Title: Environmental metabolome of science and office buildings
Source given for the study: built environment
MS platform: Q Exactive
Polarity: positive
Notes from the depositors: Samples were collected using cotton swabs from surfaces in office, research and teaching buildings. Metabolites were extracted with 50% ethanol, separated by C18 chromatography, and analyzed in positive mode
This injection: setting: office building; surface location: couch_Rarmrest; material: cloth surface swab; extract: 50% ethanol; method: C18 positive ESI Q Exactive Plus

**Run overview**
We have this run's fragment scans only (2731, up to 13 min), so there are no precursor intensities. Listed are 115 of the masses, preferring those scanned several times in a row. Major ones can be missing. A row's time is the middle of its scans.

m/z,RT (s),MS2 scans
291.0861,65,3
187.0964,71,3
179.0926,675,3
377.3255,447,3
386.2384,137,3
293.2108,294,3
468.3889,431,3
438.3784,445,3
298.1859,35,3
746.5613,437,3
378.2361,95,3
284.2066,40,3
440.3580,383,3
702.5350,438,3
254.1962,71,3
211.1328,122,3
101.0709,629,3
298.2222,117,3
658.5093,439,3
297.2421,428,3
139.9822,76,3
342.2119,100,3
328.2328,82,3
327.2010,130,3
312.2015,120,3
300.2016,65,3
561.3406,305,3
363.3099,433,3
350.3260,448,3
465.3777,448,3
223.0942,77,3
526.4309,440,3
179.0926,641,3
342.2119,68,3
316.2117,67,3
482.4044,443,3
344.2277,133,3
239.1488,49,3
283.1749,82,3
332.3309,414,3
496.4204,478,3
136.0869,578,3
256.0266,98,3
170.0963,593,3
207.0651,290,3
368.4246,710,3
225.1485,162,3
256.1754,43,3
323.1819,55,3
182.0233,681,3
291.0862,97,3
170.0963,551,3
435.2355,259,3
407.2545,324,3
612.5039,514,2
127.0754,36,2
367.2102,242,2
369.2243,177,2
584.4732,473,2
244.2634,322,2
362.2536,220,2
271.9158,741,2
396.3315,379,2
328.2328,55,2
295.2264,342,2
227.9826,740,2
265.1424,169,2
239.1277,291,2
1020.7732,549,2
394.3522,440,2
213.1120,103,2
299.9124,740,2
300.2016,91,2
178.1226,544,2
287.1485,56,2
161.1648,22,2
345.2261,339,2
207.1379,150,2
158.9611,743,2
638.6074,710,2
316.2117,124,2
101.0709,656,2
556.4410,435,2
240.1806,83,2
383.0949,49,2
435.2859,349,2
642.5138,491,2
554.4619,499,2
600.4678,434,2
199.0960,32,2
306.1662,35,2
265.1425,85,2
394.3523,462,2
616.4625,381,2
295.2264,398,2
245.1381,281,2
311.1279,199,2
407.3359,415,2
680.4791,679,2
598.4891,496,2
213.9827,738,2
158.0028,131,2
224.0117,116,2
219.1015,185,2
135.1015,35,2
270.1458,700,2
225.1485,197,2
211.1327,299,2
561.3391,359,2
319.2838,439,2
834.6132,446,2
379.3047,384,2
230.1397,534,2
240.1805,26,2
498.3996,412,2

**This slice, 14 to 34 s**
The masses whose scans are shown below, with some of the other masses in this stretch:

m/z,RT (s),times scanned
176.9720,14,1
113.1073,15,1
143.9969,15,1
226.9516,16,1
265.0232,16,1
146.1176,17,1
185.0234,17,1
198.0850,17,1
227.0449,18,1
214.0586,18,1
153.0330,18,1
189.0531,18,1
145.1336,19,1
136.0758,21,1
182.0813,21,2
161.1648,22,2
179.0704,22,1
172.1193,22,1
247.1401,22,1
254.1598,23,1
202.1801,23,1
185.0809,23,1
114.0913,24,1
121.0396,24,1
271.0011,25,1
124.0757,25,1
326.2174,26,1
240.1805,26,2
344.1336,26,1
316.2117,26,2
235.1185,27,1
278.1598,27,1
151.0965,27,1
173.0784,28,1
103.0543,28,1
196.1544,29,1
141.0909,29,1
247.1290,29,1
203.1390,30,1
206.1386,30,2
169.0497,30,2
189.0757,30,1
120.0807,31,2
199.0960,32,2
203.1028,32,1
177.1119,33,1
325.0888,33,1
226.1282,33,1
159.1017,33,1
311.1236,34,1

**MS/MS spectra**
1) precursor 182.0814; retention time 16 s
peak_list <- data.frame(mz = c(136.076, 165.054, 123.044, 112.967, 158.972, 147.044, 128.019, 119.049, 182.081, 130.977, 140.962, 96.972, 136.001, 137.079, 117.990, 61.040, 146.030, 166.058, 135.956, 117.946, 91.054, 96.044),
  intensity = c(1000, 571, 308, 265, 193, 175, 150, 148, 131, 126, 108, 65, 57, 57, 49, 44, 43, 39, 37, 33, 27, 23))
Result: C9H12NO3+; most likely C9H11NO3 as [M+H]+. No structure assigned. This scan alone may not settle the call.
Ranked candidates for C9H11NO3 [M+H]+: Tyrosine, NC(Cc1ccc(O)cc1)C(=O)O 32%; o-Tyrosine, NC(Cc1ccccc1O)C(=O)O 4%; something else 64%
Peak formulas, by exact mass: 119.049 = C8H7O+; 123.044 = C7H7O2+; 136.076 = C8H10NO+; 147.044 = C9H7O2+; 165.054 = C9H9O3+; 182.081 = C9H12NO3+ (precursor)

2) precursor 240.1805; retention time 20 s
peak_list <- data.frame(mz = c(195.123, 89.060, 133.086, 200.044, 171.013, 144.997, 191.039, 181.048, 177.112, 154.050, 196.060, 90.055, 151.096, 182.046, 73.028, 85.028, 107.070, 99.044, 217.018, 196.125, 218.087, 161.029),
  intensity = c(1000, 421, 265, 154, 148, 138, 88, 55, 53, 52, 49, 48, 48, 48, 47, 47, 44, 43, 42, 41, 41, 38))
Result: C10H26NO5+; most likely C10H22O5 as [M+NH4]+. No structure assigned. This scan alone may not settle the call.
Ranked candidates for C10H22O5 [M+NH4]+: 3,6,9,12-Tetraoxatetradecan-1-ol, CCOCCOCCOCCOCCO 15%; something else 85%
Peak formulas, by exact mass: 73.028 = C3H5O2+; 85.028 = C4H5O2+; 89.060 = C4H9O2+; 99.044 = C5H7O2+; 107.070 = C4H11O3+; 151.096 = C6H15O4+; 177.112 = C8H17O4+; 195.123 = C8H19O5+

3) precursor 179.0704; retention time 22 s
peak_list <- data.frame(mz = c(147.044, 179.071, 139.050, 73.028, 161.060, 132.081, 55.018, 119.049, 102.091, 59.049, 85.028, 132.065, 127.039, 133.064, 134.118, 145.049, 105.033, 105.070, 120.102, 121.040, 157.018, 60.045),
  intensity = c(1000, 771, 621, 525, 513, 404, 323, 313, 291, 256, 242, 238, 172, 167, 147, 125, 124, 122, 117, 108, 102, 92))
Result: Precursor loses H2O to 161.060, CH4O to 147.044, CH2O2 to 133.064, C2H4O2 to 119.049. Fragments with one fitting formula: 139.050 C6H7N2O2+, 127.039 C6H7O3+, 105.070 C8H9+, 102.091 C5H12NO+, 85.028 C4H5O2+, 73.028 C3H5O2+, 60.045 C2H6NO+, 59.049 C3H7O+, 55.018 C3H3O+.

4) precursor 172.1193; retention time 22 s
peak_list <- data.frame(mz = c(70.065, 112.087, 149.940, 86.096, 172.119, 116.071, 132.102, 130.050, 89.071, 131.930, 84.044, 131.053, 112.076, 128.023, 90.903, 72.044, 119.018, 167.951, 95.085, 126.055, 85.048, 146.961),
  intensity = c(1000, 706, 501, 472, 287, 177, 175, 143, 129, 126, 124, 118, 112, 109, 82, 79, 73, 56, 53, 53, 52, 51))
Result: C6H14N5O+; most likely C6H13N5O as [M+H]+. No structure assigned.
Peak formulas, by exact mass: 70.065 = C4H8N+; 72.044 = C3H6NO+; 84.044 = C4H6NO+; 89.071 = C3H9N2O+; 112.087 = C5H10N3+; 172.119 = C6H14N5O+ (precursor)

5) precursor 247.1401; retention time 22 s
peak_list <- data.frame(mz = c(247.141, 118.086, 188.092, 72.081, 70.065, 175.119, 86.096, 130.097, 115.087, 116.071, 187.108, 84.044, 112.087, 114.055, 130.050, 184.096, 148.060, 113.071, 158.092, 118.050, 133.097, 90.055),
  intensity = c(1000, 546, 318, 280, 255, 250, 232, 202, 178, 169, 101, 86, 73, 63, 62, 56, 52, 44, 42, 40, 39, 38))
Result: C9H19N4O4+; most likely C9H18N4O4 as [M+H]+. No structure assigned. Class: Carboxylic acids and derivatives.
Ranked candidates for C9H18N4O4 [M+H]+: CC(O)C(=O)NC(CCCNC(=N)N)C(=O)O (in silico) 13%; something else 87%
Peak formulas, by exact mass: 70.065 = C4H8N+; 72.081 = C4H10N+; 84.044 = C4H6NO+; 86.096 = C5H12N+; 90.055 = C3H8NO2+; 112.087 = C5H10N3+; 113.071 = C5H9N2O+; 114.055 = C5H8NO2+; 115.087 = C5H11N2O+; 116.071 = C5H10NO2+; 118.050 = C4H8NO3+; 118.086 = C5H12NO2+; 130.050 = C5H8NO3+; 130.097 = C5H12N3O+; 133.097 = C5H13N2O2+; 148.060 = C5H10NO4+; 158.092 = C6H12N3O2+; 175.119 = C6H15N4O2+; 187.108 = C8H15N2O3+; 188.092 = C8H14NO4+; 247.141 = C9H19N4O4+ (precursor)

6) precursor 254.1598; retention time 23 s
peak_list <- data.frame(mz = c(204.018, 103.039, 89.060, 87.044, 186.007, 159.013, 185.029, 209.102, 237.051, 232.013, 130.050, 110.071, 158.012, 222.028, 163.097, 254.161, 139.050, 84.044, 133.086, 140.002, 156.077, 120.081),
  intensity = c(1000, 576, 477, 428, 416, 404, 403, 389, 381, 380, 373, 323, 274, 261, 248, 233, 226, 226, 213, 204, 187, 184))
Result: Ion formula probably C10H24NO6+. This scan alone may not settle the call.

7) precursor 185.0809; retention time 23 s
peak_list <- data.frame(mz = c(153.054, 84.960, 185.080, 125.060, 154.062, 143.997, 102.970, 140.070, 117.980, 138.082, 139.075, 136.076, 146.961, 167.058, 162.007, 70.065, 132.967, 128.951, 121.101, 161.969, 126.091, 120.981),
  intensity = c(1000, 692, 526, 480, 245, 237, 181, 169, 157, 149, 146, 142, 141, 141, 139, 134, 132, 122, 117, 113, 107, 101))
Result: Precursor loses CH4O to 153.054, CH2O2 to 139.075, C2H4O2 to 125.060. Fragments with one fitting formula: 153.054 C8H9O3+, 140.070 C7H10NO2+, 139.075 C8H11O2+, 136.076 C8H10NO+, 125.060 C7H9O2+.

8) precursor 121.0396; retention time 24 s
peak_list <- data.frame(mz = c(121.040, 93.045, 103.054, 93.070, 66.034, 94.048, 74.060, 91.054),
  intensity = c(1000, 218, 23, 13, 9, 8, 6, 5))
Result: C6H5N2O+; most likely C6H4N2O as [M+H]+. No structure assigned.
Peak formulas, by exact mass: 66.034 = C4H4N+; 93.045 = C5H5N2+; 121.040 = C6H5N2O+ (precursor)

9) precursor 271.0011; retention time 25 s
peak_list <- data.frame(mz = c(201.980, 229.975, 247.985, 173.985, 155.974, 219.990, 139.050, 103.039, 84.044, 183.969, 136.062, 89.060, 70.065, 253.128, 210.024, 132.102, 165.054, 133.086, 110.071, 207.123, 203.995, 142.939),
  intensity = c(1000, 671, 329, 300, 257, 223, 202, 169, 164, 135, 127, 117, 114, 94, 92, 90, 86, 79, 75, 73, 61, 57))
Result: Fragments with one fitting formula: 70.065 C4H8N+.

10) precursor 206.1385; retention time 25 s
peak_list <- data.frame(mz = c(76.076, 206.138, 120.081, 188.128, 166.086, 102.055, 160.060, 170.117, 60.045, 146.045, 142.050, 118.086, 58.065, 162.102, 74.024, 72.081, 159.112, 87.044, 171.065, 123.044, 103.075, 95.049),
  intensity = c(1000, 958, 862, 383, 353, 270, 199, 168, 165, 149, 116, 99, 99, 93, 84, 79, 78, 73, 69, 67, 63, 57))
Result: Likely Dexpanthenol, CC(C)(CO)C(O)C(=O)NCCCO (C9H19NO4, [M+H]+). Class: Fatty Acyls.
Ranked candidates for C9H19NO4 [M+H]+: Dexpanthenol, CC(C)(CO)C(O)C(=O)NCCCO 78%; something else 22%
Peak formulas, by exact mass: 58.065 = C3H8N+; 60.045 = C2H6NO+; 72.081 = C4H10N+; 74.024 = C2H4NO2+; 76.076 = C3H10NO+; 87.044 = C4H7O2+; 95.049 = C6H7O+; 102.055 = C4H8NO2+ (piece *C(=O)NCCCO); 103.075 = C5H11O2+ (piece *C(O)C(C)(C)CO); 118.086 = C5H12NO2+; 120.081 = C8H10N+; 170.117 = C9H16NO2+; 188.128 = C9H18NO3+; 206.138 = C9H20NO4+ (precursor)

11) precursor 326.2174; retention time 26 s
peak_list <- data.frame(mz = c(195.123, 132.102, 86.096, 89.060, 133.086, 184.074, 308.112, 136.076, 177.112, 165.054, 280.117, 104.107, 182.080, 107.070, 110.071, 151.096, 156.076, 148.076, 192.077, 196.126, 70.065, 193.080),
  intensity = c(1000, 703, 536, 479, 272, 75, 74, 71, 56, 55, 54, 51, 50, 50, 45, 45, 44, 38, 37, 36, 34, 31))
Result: Ion formula probably C14H32NO7+. This ion alone may not settle the call.
Peak formulas, by exact mass: 86.096 = C5H12N+; 89.060 = C4H9O2+; 104.107 = C5H14NO+; 107.070 = C4H11O3+; 132.102 = C6H14NO2+; 133.086 = C6H13O3+; 136.076 = C8H10NO+; 151.096 = C6H15O4+; 165.054 = C9H9O3+; 177.112 = C8H17O4+; 195.123 = C8H19O5+

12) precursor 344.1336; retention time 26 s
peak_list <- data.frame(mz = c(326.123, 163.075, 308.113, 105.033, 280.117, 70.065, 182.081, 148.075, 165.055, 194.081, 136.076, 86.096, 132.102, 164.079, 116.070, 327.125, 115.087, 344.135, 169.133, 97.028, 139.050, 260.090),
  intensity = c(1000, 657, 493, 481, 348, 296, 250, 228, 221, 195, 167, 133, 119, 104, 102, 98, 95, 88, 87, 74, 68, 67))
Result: C15H22NO8+; most likely C15H21NO8 as [M+H]+. No structure assigned. Class: Carboxylic acids and derivatives.
Ranked candidates for C15H21NO8 [M+H]+: N-(1-deoxy-fructopyranos-1-yl)-tyrosine betaine, O=C(O)C(Cc1ccc(O)cc1)NCC1(O)OCC(O)C(O)C1O 17%; N-Fructosyl tyrosine, O=C(O)C(Cc1ccc(O)cc1)NCC1(O)OC(CO)C(O)C1O 9%; something else 74%
Peak formulas, by exact mass: 70.065 = C4H8N+; 86.096 = C5H12N+; 97.028 = C5H5O2+; 105.033 = C7H5O+; 116.070 = C5H10NO2+; 132.102 = C6H14NO2+; 136.076 = C8H10NO+; 148.075 = C9H10NO+; 163.075 = C10H11O2+; 165.055 = C9H9O3+; 182.081 = C9H12NO3+; 194.081 = C10H12NO3+; 280.117 = C14H18NO5+; 308.113 = C15H18NO6+; 326.123 = C15H20NO7+; 344.135 = C15H22NO8+ (precursor)

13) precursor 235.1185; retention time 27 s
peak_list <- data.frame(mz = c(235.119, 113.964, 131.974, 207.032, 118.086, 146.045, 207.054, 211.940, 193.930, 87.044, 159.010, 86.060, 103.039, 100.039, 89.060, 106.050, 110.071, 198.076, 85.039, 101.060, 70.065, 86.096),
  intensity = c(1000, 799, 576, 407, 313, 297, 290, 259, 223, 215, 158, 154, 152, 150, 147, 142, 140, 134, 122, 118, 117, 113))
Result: Precursor loses C6H10O4 to 89.060. Fragments with one fitting formula: 110.071 C5H8N3+, 103.039 C4H7O3+, 101.060 C5H9O2+, 100.039 C4H6NO2+, 89.060 C4H9O2+, 87.044 C4H7O2+, 86.096 C5H12N+, 86.060 C4H8NO+, 85.039 C3H5N2O+, 70.065 C4H8N+. Often a marker: 110.071 (histidine immonium), 89.060 (polyethylene glycol unit); isomers are possible.

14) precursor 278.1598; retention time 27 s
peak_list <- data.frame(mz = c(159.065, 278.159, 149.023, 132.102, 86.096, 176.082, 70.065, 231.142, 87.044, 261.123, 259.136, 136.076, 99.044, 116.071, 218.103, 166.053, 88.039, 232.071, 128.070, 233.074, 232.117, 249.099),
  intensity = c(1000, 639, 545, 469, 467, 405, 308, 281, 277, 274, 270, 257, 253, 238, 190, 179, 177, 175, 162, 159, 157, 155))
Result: Ion formula probably C12H24NO6+. This spectrum alone may not be enough to confirm it.
Peak formulas, by exact mass: 70.065 = C4H8N+; 86.096 = C5H12N+; 87.044 = C4H7O2+; 88.039 = C3H6NO2+; 99.044 = C5H7O2+; 116.071 = C5H10NO2+; 128.070 = C6H10NO2+; 132.102 = C6H14NO2+; 136.076 = C8H10NO+; 149.023 = C8H5O3+; 159.065 = C7H11O4+; 218.103 = C9H16NO5+; 232.117 = C10H18NO5+; 278.159 = C12H24NO6+ (precursor)

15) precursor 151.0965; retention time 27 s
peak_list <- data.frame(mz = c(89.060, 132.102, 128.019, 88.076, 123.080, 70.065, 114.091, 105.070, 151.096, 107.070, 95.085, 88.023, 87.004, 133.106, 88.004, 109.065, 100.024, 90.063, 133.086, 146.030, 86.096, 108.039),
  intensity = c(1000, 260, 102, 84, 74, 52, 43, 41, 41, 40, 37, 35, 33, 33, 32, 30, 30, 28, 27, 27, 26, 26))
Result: [M+H]+ of C6H14O4; best candidate, uncertain: Triethylene glycol, OCCOCCOCCO.
Ranked candidates for C6H14O4 [M+H]+: Triethylene glycol, OCCOCCOCCO 52%; something else 48%
Peak formulas, by exact mass: 89.060 = C4H9O2+; 107.070 = C4H11O3+; 151.096 = C6H15O4+ (precursor)

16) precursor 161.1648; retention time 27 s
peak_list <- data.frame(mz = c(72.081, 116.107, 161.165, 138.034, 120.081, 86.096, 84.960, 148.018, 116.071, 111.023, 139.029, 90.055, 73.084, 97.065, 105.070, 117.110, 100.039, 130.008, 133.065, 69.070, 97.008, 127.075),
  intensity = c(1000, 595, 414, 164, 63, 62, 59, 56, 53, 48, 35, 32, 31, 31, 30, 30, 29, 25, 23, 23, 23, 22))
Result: [M+H]+ of C8H20N2O; best candidate, uncertain: 2-[2-(dimethylamino)ethoxy]-N,N-dimethylethanamine, CN(C)CCOCCN(C)C. Class: Organonitrogen compounds. This scan alone may not settle the call.
Ranked candidates for C8H20N2O [M+H]+: 2-[2-(dimethylamino)ethoxy]-N,N-dimethylethanamine, CN(C)CCOCCN(C)C 61%; something else 39%
Peak formulas, by exact mass: 72.081 = C4H10N+; 86.096 = C5H12N+; 116.107 = C6H14NO+; 161.165 = C8H21N2O+ (precursor)

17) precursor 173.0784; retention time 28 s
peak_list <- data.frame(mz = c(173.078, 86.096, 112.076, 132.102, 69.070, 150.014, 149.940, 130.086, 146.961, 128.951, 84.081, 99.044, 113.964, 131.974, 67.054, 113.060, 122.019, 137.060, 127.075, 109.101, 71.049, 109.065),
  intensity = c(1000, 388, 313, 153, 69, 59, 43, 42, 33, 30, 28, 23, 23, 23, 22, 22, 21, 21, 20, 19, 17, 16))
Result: Appears at about the same time as scan 15, and the two masses fit one molecule, C6H14O4, as [M+H]+ there and [M+Na]+ here. Going by this scan only: Fragments with one fitting formula: 99.044 C5H7O2+.

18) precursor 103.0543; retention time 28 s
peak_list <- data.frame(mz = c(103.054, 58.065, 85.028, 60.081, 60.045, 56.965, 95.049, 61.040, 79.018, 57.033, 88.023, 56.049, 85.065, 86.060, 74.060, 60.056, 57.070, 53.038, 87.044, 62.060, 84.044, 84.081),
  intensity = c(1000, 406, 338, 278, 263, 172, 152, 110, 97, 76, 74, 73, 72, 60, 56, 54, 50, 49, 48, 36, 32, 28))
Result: Ion formula probably C8H7+. This spectrum alone may not be enough to confirm it.

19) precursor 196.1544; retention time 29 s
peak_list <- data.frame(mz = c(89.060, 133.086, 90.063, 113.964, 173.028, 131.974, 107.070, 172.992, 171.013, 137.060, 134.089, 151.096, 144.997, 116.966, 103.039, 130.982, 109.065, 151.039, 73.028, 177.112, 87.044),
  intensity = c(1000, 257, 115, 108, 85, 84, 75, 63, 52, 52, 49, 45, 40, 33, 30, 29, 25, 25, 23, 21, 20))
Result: [M+NH4]+ of C8H18O4; best candidate, uncertain: 2-[2-(2-Ethoxyethoxy)ethoxy]ethanol, CCOCCOCCOCCO.
Ranked candidates for C8H18O4 [M+NH4]+: 2-[2-(2-Ethoxyethoxy)ethoxy]ethanol, CCOCCOCCOCCO 52%; something else 48%
Peak formulas, by exact mass: 89.060 = C4H9O2+; 107.070 = C4H11O3+; 133.086 = C6H13O3+; 151.096 = C6H15O4+

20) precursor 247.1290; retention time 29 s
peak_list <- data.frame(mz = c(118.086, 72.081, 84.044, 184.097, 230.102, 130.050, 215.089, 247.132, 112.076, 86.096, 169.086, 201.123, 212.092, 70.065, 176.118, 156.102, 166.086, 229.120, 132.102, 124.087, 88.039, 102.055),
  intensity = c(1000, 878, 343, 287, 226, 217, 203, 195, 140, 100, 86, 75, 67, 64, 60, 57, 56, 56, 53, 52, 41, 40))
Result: [M+H]+ of C10H18N2O5; best candidate, uncertain: gamma-glutamylvaline, CC(C)C(NC(=O)CCC(N)C(=O)O)C(=O)O.
Ranked candidates for C10H18N2O5 [M+H]+: gamma-glutamylvaline, CC(C)C(NC(=O)CCC(N)C(=O)O)C(=O)O 67%; 2-amino-5-[[(1S)-1-carboxybutyl]amino]-5-oxopentanoic acid, CCCC(NC(=O)CCC(N)C(=O)O)C(=O)O 4%; something else 29%
Peak formulas, by exact mass: 70.065 = C4H8N+; 72.081 = C4H10N+; 84.044 = C4H6NO+; 86.096 = C5H12N+; 88.039 = C3H6NO2+; 102.055 = C4H8NO2+; 112.076 = C6H10NO+; 118.086 = C5H12NO2+; 130.050 = C5H8NO3+; 132.102 = C6H14NO2+; 156.102 = C8H14NO2+; 166.086 = C9H12NO2+; 169.086 = C9H13O3+; 184.097 = C9H14NO3+; 201.123 = C9H17N2O3+; 212.092 = C10H14NO4+; 230.102 = C10H16NO5+

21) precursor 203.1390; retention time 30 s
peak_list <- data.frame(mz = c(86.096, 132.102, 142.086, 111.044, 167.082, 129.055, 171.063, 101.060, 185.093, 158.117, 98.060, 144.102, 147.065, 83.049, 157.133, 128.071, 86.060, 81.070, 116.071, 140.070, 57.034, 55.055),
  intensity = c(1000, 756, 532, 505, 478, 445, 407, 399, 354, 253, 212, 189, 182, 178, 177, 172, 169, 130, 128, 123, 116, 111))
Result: C9H19N2O3+; most likely C9H18N2O3 as [M+H]+. No structure assigned. Class: Carboxylic acids and derivatives.
Ranked candidates for C9H18N2O3 [M+H]+: Ala-Leu, CC(C)CC(NC(=O)C(C)N)C(=O)O 13%; H-Beta-Ala-Leu-OH, CC(C)CC(NC(=O)CCN)C(=O)O 7%; something else 80%
Peak formulas, by exact mass: 55.055 = C4H7+; 57.034 = C3H5O+; 81.070 = C6H9+; 83.049 = C5H7O+; 86.060 = C4H8NO+; 86.096 = C5H12N+; 98.060 = C5H8NO+; 101.060 = C5H9O2+; 111.044 = C6H7O2+; 116.071 = C5H10NO2+; 128.071 = C6H10NO2+; 129.055 = C6H9O3+; 132.102 = C6H14NO2+; 140.070 = C7H10NO2+; 142.086 = C7H12NO2+; 144.102 = C7H14NO2+; 157.133 = C8H17N2O+; 158.117 = C8H16NO2+

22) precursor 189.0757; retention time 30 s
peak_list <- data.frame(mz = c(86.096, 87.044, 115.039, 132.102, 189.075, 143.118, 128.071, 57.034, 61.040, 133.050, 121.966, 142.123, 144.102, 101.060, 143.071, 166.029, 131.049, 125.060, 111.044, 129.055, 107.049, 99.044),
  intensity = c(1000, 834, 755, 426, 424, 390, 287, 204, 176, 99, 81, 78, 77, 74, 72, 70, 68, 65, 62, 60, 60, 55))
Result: Precursor loses C5H8O4 to 57.034. Fragments with one fitting formula: 143.071 C7H11O3+, 133.050 C5H9O4+, 129.055 C6H9O3+, 128.071 C6H10NO2+, 125.060 C7H9O2+, 115.039 C5H7O3+, 111.044 C6H7O2+, 101.060 C5H9O2+, 99.044 C5H7O2+, 87.044 C4H7O2+, 57.034 C3H5O+.

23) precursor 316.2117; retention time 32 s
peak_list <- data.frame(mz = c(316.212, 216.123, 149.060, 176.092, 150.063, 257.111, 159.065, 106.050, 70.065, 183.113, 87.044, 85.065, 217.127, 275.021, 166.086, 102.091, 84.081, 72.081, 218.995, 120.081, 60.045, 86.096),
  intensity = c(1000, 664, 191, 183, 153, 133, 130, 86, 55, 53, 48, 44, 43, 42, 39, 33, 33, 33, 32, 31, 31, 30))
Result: Ion formula probably C16H30NO5+.
Ranked candidates for C16H29NO5 [M+H]+: COC(=O)CCC(=O)OCCN1C(C)(C)CC(O)CC1(C)C 42%; something else 58%
Peak formulas, by exact mass: 60.045 = C2H6NO+; 70.065 = C4H8N+; 72.081 = C4H10N+; 84.081 = C5H10N+; 85.065 = C5H9O+; 86.096 = C5H12N+; 87.044 = C4H7O2+; 102.091 = C5H12NO+; 106.050 = C3H8NO3+; 120.081 = C8H10N+; 149.060 = C9H9O2+; 159.065 = C7H11O4+; 166.086 = C9H12NO2+; 176.092 = C7H14NO4+; 216.123 = C10H18NO4+; 316.212 = C16H30NO5+ (precursor)

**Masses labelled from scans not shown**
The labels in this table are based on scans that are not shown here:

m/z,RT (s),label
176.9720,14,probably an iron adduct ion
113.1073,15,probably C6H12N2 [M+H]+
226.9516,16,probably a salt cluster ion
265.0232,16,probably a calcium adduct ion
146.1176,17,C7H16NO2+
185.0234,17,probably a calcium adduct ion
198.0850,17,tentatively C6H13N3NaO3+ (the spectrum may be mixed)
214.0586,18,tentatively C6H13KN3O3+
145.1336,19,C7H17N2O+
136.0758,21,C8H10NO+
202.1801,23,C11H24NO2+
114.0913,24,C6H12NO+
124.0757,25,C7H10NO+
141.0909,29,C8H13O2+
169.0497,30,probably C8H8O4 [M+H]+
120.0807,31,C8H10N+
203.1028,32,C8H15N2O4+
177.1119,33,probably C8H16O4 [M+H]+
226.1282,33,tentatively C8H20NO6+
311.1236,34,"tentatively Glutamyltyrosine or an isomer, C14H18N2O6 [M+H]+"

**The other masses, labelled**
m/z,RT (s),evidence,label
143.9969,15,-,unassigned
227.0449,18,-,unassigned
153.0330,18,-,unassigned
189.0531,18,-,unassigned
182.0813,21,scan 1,probably C9H11NO3 [M+H]+
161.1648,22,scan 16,"tentatively 2-[2-(dimethylamino)ethoxy]-N,N-dimethylethanamine, C8H20N2O [M+H]+, usually a lab contaminant"
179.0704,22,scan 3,unassigned
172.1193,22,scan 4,probably C6H13N5O [M+H]+
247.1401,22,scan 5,probably C9H18N4O4 [M+H]+
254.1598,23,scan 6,tentatively C10H24NO6+
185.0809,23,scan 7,unassigned
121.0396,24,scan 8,probably C6H4N2O [M+H]+
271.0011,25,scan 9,unassigned
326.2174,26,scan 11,tentatively C14H32NO7+
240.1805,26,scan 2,probably C10H22O5 [M+NH4]+
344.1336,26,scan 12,probably C15H21NO8 [M+H]+
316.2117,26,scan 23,tentatively C16H30NO5+
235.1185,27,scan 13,unassigned
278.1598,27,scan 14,tentatively C12H24NO6+
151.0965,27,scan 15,"tentatively Triethylene glycol, C6H14O4 [M+H]+, usually a lab contaminant"
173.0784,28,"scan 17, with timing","probably [M+Na]+ of the molecule that gives 151.0965 (tentatively Triethylene glycol), usually a lab contaminant"
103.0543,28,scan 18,tentatively C8H7+
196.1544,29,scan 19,"tentatively 2-[2-(2-Ethoxyethoxy)ethoxy]ethanol, C8H18O4 [M+NH4]+, usually a lab contaminant"
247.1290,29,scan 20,"tentatively gamma-glutamylvaline, C10H18N2O5 [M+H]+"
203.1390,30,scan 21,probably C9H18N2O3 [M+H]+
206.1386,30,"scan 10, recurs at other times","likely Dexpanthenol, C9H19NO4 [M+H]+ (perhaps background, or a peak's tail)"
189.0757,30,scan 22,unassigned
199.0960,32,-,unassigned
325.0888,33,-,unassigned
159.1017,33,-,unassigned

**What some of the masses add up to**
- At 27 s, 2 masses probably come from one molecule, tentatively Triethylene glycol (C6H14O4), usually a lab contaminant: 151.0965 [M+H]+ and 173.0784 [M+Na]+.